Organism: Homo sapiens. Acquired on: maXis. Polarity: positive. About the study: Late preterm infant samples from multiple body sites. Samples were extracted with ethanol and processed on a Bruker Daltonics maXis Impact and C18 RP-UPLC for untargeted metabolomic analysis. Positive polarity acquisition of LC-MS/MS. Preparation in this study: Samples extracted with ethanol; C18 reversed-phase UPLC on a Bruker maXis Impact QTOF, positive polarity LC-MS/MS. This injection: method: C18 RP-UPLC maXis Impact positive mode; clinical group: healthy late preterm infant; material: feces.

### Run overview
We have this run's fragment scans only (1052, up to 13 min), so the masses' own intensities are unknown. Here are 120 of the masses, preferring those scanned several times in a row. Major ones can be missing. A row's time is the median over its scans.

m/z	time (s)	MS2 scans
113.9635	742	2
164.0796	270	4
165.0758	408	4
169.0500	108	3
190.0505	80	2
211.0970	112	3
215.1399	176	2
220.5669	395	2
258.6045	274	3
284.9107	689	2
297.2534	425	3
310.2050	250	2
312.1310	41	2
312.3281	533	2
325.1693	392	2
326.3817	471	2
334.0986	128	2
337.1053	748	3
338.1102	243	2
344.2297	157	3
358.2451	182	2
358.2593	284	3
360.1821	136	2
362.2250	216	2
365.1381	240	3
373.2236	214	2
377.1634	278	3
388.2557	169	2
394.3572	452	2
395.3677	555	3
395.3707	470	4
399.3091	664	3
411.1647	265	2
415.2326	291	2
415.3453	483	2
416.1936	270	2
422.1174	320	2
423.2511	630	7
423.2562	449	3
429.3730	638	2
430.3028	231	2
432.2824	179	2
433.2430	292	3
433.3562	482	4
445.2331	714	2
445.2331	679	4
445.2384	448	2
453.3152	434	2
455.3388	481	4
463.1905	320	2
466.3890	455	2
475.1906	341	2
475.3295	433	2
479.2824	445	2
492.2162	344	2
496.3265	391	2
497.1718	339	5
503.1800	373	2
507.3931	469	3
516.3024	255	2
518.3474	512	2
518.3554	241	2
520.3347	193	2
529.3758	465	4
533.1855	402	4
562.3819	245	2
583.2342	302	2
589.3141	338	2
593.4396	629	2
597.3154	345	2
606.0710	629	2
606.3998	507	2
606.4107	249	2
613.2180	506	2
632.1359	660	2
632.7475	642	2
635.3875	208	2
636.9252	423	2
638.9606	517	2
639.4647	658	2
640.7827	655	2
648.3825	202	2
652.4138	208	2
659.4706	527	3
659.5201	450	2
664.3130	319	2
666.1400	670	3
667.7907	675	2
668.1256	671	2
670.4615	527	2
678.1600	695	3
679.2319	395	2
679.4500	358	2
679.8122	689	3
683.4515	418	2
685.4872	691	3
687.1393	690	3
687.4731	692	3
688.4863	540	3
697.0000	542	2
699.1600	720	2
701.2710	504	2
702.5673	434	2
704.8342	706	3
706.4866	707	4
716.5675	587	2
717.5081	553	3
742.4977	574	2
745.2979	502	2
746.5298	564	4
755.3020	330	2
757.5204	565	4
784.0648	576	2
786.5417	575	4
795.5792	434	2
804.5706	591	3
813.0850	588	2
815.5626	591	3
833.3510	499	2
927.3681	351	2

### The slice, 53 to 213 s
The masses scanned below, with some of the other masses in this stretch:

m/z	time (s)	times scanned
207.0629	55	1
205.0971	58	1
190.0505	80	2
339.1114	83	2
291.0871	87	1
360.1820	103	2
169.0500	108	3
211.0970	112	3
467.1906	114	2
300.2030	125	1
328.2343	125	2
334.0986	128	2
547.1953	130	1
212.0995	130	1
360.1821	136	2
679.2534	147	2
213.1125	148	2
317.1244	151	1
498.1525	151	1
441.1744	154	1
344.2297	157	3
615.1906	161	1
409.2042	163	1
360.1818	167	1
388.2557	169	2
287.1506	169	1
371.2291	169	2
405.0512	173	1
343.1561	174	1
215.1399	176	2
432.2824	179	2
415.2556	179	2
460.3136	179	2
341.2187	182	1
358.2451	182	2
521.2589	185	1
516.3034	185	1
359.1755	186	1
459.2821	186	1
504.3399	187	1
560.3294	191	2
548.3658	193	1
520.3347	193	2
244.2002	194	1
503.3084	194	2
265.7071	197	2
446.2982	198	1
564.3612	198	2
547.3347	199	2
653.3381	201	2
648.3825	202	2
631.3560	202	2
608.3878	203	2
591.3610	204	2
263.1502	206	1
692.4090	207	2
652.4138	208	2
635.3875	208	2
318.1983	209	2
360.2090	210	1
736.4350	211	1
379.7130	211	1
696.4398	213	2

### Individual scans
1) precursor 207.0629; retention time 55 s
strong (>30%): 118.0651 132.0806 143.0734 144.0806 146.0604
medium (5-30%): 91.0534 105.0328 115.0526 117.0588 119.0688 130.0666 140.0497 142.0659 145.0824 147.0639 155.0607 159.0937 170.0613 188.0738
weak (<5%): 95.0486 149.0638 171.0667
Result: Low-mass fragments fit 142.0659 C10H8N+.

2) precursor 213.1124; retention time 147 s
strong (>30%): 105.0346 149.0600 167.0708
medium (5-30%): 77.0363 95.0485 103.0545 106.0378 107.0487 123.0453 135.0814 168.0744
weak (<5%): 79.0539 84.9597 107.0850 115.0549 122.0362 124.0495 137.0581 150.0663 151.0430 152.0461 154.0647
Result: Ion C11H17O4+, likely [M+H]+ of C11H16O4; structure open. Confidence 0.86.
Ranked candidates for C11H16O4 [M+H]+: 11% 4-(3-hydroxypropyl)-2,6-dimethoxyphenol, COc1cc(CCCO)cc(OC)c1O; 4% 2-[2-hydroxyethoxy(phenyl)methoxy]ethanol, OCCOC(OCCO)c1ccccc1; 85% none of these
Annotated peaks: 95.0485 = C6H7O+; 103.0545 = C8H7+; 105.0346 = C7H5O+; 107.0487 = C7H7O+; 123.0453 = C7H7O2+ (loss of C4H10O2); 135.0814 = C9H11O+ (loss of C2H6O3); 149.0600 = C9H9O2+; 167.0708 = C9H11O3+ (loss of C2H6O)

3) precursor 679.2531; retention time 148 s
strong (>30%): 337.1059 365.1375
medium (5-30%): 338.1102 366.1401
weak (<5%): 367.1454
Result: Tentative formulas, best first: C38H40NaO10+ 0.09.

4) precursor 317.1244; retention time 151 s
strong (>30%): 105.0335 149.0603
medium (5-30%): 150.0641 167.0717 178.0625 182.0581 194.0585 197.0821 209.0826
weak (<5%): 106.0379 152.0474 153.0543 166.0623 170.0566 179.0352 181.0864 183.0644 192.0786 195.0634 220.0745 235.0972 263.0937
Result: Ion C14H21O8+, likely [M+H]+ of C14H20O8; structure open. This scan alone may not settle the call. Confidence 0.78.
Annotated peaks: 105.0335 = C7H5O+; 149.0603 = C9H9O2+; 167.0717 = C9H11O3+; 197.0821 = C10H13O4+; 209.0826 = C11H13O4+; 235.0972 = C13H15O4+

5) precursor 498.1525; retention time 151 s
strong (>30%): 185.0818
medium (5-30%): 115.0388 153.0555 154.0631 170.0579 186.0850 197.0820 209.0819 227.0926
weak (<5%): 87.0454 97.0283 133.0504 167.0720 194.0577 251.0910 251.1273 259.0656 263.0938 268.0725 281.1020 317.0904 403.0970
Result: Best ion formula, uncertain: C19H29N3NaO9S+. This ion alone may not settle the call. Confidence 0.77.
Annotated peaks: 115.0388 = C5H7O3+; 133.0504 = C5H9O4+; 153.0555 = C8H9O3+; 154.0631 = C9H9NNa+; 170.0579 = C9H9NNaO+; 185.0818 = C9H13O4+; 197.0820 = C10H13O4+; 209.0819 = C11H13O4+; 227.0926 = C11H15O5+

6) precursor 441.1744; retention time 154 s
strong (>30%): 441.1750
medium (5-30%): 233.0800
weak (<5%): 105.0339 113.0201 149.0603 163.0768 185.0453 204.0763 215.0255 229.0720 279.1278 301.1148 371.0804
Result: No confident match or formula.

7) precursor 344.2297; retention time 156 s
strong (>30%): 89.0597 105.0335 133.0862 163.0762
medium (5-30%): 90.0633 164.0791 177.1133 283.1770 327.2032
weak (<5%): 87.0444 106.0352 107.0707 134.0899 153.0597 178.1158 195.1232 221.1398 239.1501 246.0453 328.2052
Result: [M+NH4]+ of C14H30O8, probably heptaethylene glycol, OCCOCCOCCOCCOCCOCCOCCO. Confidence 0.87. Class: Organooxygen compounds.
Ranked candidates for C14H30O8 [M+NH4]+: 87% heptaethylene glycol, OCCOCCOCCOCCOCCOCCOCCO; 13% none of these
Annotated peaks: 87.0444 = C4H7O2+; 89.0597 = C4H9O2+ (*CCOCCO); 105.0335 = C7H5O+; 107.0707 = C4H11O3+ (*OCCOCCO); 133.0862 = C6H13O3+ (*CCOCCOCCO); 163.0762 = C10H11O2+; 177.1133 = C8H17O4+ (*CCOCCOCCOCCO); 283.1770 = C12H27O7+ (*OCCOCCOCCOCCOCCOCCO); 327.2032 = C14H31O8+ (loss of NH3)

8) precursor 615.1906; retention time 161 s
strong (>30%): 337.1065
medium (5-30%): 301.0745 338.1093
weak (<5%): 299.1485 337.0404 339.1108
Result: Not annotated.

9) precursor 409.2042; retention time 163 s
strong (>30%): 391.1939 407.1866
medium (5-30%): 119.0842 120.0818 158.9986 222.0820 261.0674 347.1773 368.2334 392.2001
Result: Neutral losses: H2O to 391.1939. Low-mass fragments fit 120.0818 C8H10N+.

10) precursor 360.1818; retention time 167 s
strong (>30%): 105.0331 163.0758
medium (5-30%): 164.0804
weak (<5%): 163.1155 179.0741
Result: [M+NH4]+ of C20H22O5; best candidate, uncertain: Di(propylene glycol) dibenzoate, CC(COCC(C)OC(=O)c1ccccc1)OC(=O)c1ccccc1. Confidence 0.63. Class: Benzene and substituted derivatives.
Ranked candidates for C20H22O5 [M+NH4]+: 63% Di(propylene glycol) dibenzoate, CC(COCC(C)OC(=O)c1ccccc1)OC(=O)c1ccccc1; 14% 2-(2-benzoyloxypropoxy)propyl benzoate, CC(COC(=O)c1ccccc1)OCC(C)OC(=O)c1ccccc1; 6% 2-(1-benzoyloxypropan-2-yloxy)propyl benzoate, CC(COC(=O)c1ccccc1)OC(C)COC(=O)c1ccccc1; 4% 3-(3-benzoyloxypropoxy)propyl benzoate, O=C(OCCCOCCCOC(=O)c1ccccc1)c1ccccc1; 13% none of these
Annotated peaks: 105.0331 = C7H5O+; 163.0758 = C10H11O2+

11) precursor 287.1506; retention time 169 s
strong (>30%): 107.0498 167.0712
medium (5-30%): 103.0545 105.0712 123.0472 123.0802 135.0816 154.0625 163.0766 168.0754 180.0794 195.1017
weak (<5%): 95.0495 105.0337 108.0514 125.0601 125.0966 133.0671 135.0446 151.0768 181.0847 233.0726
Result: [M+H]+ of C14H22O6; best candidate, uncertain: COc1cc(CCCO)cc(OC)c1OC(CO)CO. Confidence 0.63.
Ranked candidates for C14H22O6 [M+H]+: 63% COc1cc(CCCO)cc(OC)c1OC(CO)CO; 37% none of these
Annotated peaks: 95.0495 = C6H7O+; 103.0545 = C8H7+; 105.0337 = C7H5O+; 105.0712 = C8H9+; 107.0498 = C7H7O+; 123.0802 = C8H11O+; 125.0601 = C7H9O2+; 135.0816 = C9H11O+; 167.0712 = C9H11O3+; 195.1017 = C11H15O3+ (loss of C3H8O3)

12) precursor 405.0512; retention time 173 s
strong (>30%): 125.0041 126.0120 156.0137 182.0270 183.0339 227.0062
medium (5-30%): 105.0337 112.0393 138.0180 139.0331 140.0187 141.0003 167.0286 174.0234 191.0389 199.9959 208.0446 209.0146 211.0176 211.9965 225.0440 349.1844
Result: Tentative formulas, best first: C16H13N4O7S+ 0.13. Low-mass fragments fit 112.0393 C5H6NO2+.

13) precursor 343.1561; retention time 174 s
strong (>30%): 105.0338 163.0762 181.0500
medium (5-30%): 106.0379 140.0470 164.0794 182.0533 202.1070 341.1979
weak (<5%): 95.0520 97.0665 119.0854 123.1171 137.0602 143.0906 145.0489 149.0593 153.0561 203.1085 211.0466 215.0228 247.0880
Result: Tentatively Di(propylene glycol) dibenzoate, CC(COCC(C)OC(=O)c1ccccc1)OC(=O)c1ccccc1 or a related isomer (C20H22O5, [M+H]+). This scan alone may not settle the call. Confidence 0.66.
Ranked candidates for C20H22O5 [M+H]+: 28% Di(propylene glycol) dibenzoate, CC(COCC(C)OC(=O)c1ccccc1)OC(=O)c1ccccc1; 17% 2-(2-benzoyloxypropoxy)propyl benzoate, CC(COC(=O)c1ccccc1)OCC(C)OC(=O)c1ccccc1; 9% 3-(3-benzoyloxypropoxy)propyl benzoate, O=C(OCCCOCCCOC(=O)c1ccccc1)c1ccccc1; 46% none of these
Annotated peaks: 105.0338 = C7H5O+; 137.0602 = C8H9O2+; 153.0561 = C8H9O3+; 163.0762 = C10H11O2+; 181.0500 = C9H9O4+

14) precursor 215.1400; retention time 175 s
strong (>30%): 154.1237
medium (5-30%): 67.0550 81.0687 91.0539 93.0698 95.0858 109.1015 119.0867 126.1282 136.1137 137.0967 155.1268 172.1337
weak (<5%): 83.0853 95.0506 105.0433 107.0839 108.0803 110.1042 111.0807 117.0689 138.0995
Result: Best ion formula, uncertain: C10H19N2O3+. Confidence 0.63.
Ranked candidates for C10H18N2O3 [M+H]+: 23% 2-[1-[(carbamoylamino)methyl]cyclohexyl]acetic acid, NC(=O)NCC1(CC(=O)O)CCCCC1; 77% none of these
Annotated peaks: 67.0550 = C5H7+; 81.0687 = C6H9+; 91.0539 = C7H7+; 93.0698 = C7H9+; 95.0858 = C7H11+; 109.1015 = C8H13+; 119.0867 = C9H11+; 126.1282 = C8H16N+ (loss of C2H3NO3); 137.0967 = C9H13O+ (loss of CH6N2O2); 154.1237 = C9H16NO+ (loss of CH3NO2); 172.1337 = C9H18NO2+ (loss of HNCO)

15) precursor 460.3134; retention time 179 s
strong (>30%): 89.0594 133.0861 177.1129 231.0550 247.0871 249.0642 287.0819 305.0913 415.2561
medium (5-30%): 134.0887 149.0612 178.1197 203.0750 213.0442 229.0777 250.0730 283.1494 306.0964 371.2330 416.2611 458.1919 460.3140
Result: Best ion formula, uncertain: C20H46NO10+.

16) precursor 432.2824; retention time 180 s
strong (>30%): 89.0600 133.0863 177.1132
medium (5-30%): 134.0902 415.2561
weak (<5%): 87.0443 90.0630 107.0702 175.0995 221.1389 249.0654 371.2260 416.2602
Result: [M+NH4]+ of C18H38O10, probably Nonaethylene glycol, OCCOCCOCCOCCOCCOCCOCCOCCOCCO. Confidence 0.87. Class: Organooxygen compounds.
Ranked candidates for C18H38O10 [M+NH4]+: 87% Nonaethylene glycol, OCCOCCOCCOCCOCCOCCOCCOCCOCCO; 13% none of these
Annotated peaks: 87.0443 = C4H7O2+; 89.0600 = C4H9O2+ (*CCOCCO); 133.0863 = C6H13O3+ (*CCOCCOCCO); 177.1132 = C8H17O4+ (*CCOCCOCCOCCO); 221.1389 = C10H21O5+ (*CCOCCOCCOCCOCCO); 415.2561 = C18H39O10+ (loss of NH3)

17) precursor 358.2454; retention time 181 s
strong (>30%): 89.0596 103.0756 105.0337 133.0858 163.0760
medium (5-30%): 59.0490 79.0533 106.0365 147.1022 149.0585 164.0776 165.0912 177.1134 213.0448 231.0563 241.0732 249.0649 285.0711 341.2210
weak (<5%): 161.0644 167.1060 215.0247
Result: [M+NH4]+ of C15H32O8; best candidate, uncertain: COCCOCCOCCOCCOCCOCCOCCO. Confidence 0.64.
Ranked candidates for C15H32O8 [M+NH4]+: 64% COCCOCCOCCOCCOCCOCCOCCO; 36% none of these
Annotated peaks: 59.0490 = C3H7O+; 79.0533 = C6H7+; 89.0596 = C4H9O2+; 103.0756 = C5H11O2+; 105.0337 = C7H5O+; 133.0858 = C6H13O3+; 147.1022 = C7H15O3+; 163.0760 = C10H11O2+; 165.0912 = C10H13O2+; 167.1060 = C10H15O2+; 177.1134 = C8H17O4+

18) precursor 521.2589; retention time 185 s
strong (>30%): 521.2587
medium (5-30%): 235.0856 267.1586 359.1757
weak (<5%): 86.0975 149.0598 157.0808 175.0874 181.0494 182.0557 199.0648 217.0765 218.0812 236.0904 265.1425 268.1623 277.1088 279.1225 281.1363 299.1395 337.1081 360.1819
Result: Best ion formula, uncertain: C22H42NaO12+. This ion alone may not settle the call.

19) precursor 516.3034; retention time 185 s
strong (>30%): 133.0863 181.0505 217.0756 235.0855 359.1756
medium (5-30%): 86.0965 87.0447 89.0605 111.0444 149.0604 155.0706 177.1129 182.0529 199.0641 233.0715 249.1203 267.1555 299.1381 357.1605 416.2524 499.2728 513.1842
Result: Best ion formula, uncertain: C22H46NO12+. This scan alone may not settle the call. Confidence 0.75.
Annotated peaks: 86.0965 = C5H12N+; 87.0447 = C4H7O2+; 89.0605 = C4H9O2+; 111.0444 = C6H7O2+; 133.0863 = C6H13O3+; 149.0604 = C9H9O2+; 155.0706 = C8H11O3+; 177.1129 = C8H17O4+; 181.0505 = C9H9O4+; 416.2524 = C17H38NO10+; 499.2728 = C22H43O12+ (loss of NH3)

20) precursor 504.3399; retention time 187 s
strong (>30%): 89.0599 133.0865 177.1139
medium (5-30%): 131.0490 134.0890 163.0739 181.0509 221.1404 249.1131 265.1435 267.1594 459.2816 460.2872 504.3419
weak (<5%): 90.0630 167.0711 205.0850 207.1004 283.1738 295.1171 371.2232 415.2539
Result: Best ion formula, uncertain: C22H50NO11+. Confidence 0.65.
Annotated peaks: 89.0599 = C4H9O2+; 131.0490 = C9H7O+; 133.0865 = C6H13O3+; 167.0711 = C9H11O3+; 181.0509 = C9H9O4+; 207.1004 = C12H15O3+; 249.1131 = C14H17O4+; 265.1435 = C15H21O4+; 267.1594 = C15H23O4+; 283.1738 = C12H27O7+; 459.2816 = C20H43O11+ (loss of C2H7N); 504.3419 = precursor

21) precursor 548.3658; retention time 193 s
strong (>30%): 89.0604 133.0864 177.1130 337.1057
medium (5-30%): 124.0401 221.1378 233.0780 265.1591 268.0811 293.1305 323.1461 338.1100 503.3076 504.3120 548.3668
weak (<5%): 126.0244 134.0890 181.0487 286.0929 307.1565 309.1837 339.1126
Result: Ion C24H54NO12+, likely [M+NH4]+ of C24H50O12; structure open. Confidence 0.73. Class: Organooxygen compounds. This scan alone may not settle the call.
Ranked candidates for C24H50O12 [M+NH4]+: 11% CCOCCOCCOCCOCCOCCOCCOCCOCCOCCOCCOCCO (in silico); 89% none of these
Annotated peaks: 89.0604 = C4H9O2+; 133.0864 = C6H13O3+; 177.1130 = C8H17O4+; 181.0487 = C9H9O4+; 221.1378 = C10H21O5+; 265.1591 = C19H21O+; 503.3076 = C22H47O12+ (loss of C2H7N); 548.3668 = precursor

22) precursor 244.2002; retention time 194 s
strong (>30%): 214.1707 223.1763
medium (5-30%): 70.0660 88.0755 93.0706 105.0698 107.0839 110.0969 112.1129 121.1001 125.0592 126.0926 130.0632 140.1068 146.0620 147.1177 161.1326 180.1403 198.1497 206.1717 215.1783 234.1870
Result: Low-mass fragments fit 88.0755 C4H10NO+.

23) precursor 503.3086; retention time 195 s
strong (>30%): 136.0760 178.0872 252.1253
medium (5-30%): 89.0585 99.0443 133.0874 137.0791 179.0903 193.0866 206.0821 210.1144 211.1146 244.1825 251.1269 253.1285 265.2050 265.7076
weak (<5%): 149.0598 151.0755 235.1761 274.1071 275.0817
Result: The ion is C22H47O12+. This scan alone may not settle the call. Some main peaks are unassigned, so the spectrum may be mixed.

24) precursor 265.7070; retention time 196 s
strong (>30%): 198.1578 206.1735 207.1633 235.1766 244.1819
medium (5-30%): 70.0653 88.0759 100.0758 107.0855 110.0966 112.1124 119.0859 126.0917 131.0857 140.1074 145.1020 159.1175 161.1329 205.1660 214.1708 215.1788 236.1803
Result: Not annotated.

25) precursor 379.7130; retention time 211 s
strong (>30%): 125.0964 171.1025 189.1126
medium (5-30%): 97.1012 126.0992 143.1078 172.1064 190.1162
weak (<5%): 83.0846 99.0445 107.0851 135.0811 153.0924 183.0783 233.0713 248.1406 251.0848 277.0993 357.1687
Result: Low-mass fragments fit 143.1078 C8H15O2+, 97.1012 C7H13+.

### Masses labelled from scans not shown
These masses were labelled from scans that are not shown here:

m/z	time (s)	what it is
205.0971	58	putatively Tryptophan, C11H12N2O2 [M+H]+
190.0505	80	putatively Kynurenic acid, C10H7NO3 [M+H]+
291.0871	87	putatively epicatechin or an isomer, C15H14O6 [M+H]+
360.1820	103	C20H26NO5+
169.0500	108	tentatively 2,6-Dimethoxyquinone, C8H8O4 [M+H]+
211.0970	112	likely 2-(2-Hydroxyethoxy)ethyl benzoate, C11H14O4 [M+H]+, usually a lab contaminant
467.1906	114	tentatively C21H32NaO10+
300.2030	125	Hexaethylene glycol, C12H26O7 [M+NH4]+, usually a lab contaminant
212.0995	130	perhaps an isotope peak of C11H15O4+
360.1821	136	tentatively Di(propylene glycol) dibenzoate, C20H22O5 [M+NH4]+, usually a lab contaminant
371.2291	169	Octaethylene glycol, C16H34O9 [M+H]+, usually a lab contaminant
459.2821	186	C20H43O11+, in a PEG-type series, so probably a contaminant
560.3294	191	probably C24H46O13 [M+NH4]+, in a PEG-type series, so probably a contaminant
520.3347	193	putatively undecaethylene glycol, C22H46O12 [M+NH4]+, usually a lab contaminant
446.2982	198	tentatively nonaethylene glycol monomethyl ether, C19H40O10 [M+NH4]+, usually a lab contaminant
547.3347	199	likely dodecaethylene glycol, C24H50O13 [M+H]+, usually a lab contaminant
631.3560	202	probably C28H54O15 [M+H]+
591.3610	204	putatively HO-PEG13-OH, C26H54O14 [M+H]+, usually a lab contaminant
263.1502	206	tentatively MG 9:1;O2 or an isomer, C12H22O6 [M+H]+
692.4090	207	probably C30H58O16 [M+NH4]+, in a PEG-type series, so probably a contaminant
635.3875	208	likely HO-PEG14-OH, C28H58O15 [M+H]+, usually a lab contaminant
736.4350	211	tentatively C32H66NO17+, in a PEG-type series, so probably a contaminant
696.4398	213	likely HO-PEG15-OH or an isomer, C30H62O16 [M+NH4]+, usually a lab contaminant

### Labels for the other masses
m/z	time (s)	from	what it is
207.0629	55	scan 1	unlabelled
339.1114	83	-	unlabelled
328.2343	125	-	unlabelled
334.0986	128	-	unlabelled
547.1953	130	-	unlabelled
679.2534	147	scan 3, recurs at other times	unlabelled (perhaps background, or a peak's tail)
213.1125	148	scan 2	probably C11H16O4 [M+H]+
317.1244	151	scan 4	probably C14H20O8 [M+H]+
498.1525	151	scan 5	tentatively C19H29N3NaO9S+
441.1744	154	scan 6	unlabelled
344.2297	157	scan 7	likely heptaethylene glycol, C14H30O8 [M+NH4]+, usually a lab contaminant
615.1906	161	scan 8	unlabelled
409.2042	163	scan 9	unlabelled
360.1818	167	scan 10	tentatively Di(propylene glycol) dibenzoate, C20H22O5 [M+NH4]+, usually a lab contaminant
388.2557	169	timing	probably [M+NH4]+ of the molecule that gives 371.2291 (Octaethylene glycol), usually a lab contaminant
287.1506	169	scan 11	tentatively COc1cc(CCCO)cc(OC)c1OC(CO)CO, C14H22O6 [M+H]+
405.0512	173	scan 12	unlabelled
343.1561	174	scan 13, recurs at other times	tentatively Di(propylene glycol) dibenzoate or an isomer, C20H22O5 [M+H]+, usually a lab contaminant (perhaps background, or a peak's tail)
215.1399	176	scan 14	tentatively C10H19N2O3+
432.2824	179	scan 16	likely Nonaethylene glycol, C18H38O10 [M+NH4]+, usually a lab contaminant
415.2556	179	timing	probably [M+H]+ of the molecule that gives 432.2824 (likely Nonaethylene glycol), usually a lab contaminant
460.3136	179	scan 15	tentatively C20H46NO10+
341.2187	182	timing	probably [M+H]+ of the molecule that gives 358.2451 (tentatively COCCOCCOCCOCCOCCOCCOCCO), usually a lab contaminant
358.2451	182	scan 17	tentatively COCCOCCOCCOCCOCCOCCOCCO, C15H32O8 [M+NH4]+, usually a lab contaminant
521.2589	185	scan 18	tentatively C22H42NaO12+
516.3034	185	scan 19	tentatively C22H46NO12+, in a PEG-type series, so probably a contaminant
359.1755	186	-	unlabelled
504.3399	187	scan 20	tentatively C22H50NO11+
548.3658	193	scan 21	probably C24H50O12 [M+NH4]+
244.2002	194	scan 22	unlabelled
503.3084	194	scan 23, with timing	probably [M+H]+ of the molecule that gives 520.3347 (putatively undecaethylene glycol), usually a lab contaminant
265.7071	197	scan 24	unlabelled
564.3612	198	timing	probably [M+NH4]+ of the molecule that gives 547.3347 (likely dodecaethylene glycol), usually a lab contaminant
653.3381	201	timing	probably [M+Na]+ of the molecule that gives 631.3560 (C28H54O15)
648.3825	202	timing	probably [M+NH4]+ of the molecule that gives 631.3560 (C28H54O15)
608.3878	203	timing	probably [M+NH4]+ of the molecule that gives 591.3610 (putatively HO-PEG13-OH), usually a lab contaminant
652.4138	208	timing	probably [M+NH4]+ of the molecule that gives 635.3875 (likely HO-PEG14-OH), usually a lab contaminant
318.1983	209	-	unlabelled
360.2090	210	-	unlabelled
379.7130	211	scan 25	unlabelled

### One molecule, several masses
- At 169 s, 2 masses probably come from one molecule, Octaethylene glycol (C16H34O9), usually a lab contaminant: 371.2291 [M+H]+ and 388.2557 [M+NH4]+.
- At 179 s, 2 masses probably come from one molecule, likely Nonaethylene glycol (C18H38O10), usually a lab contaminant: 432.2824 [M+NH4]+ and 415.2556 [M+H]+.
- At 182 s, 2 masses probably come from one molecule, tentatively COCCOCCOCCOCCOCCOCCOCCO (C15H32O8), usually a lab contaminant: 358.2451 [M+NH4]+ and 341.2187 [M+H]+.
- At 193 s, 2 masses probably come from one molecule, putatively undecaethylene glycol (C22H46O12), usually a lab contaminant: 520.3347 [M+NH4]+ and 503.3084 [M+H]+.
- At 199 s, 2 masses probably come from one molecule, likely dodecaethylene glycol (C24H50O13), usually a lab contaminant: 547.3347 [M+H]+ and 564.3612 [M+NH4]+.
- At 202 s, 3 masses probably come from one molecule, C28H54O15: 631.3560 [M+H]+, 653.3381 [M+Na]+ and 648.3825 [M+NH4]+.
- At 204 s, 2 masses probably come from one molecule, putatively HO-PEG13-OH (C26H54O14), usually a lab contaminant: 591.3610 [M+H]+ and 608.3878 [M+NH4]+.
- At 208 s, 2 masses probably come from one molecule, likely HO-PEG14-OH (C28H58O15), usually a lab contaminant: 635.3875 [M+H]+ and 652.4138 [M+NH4]+.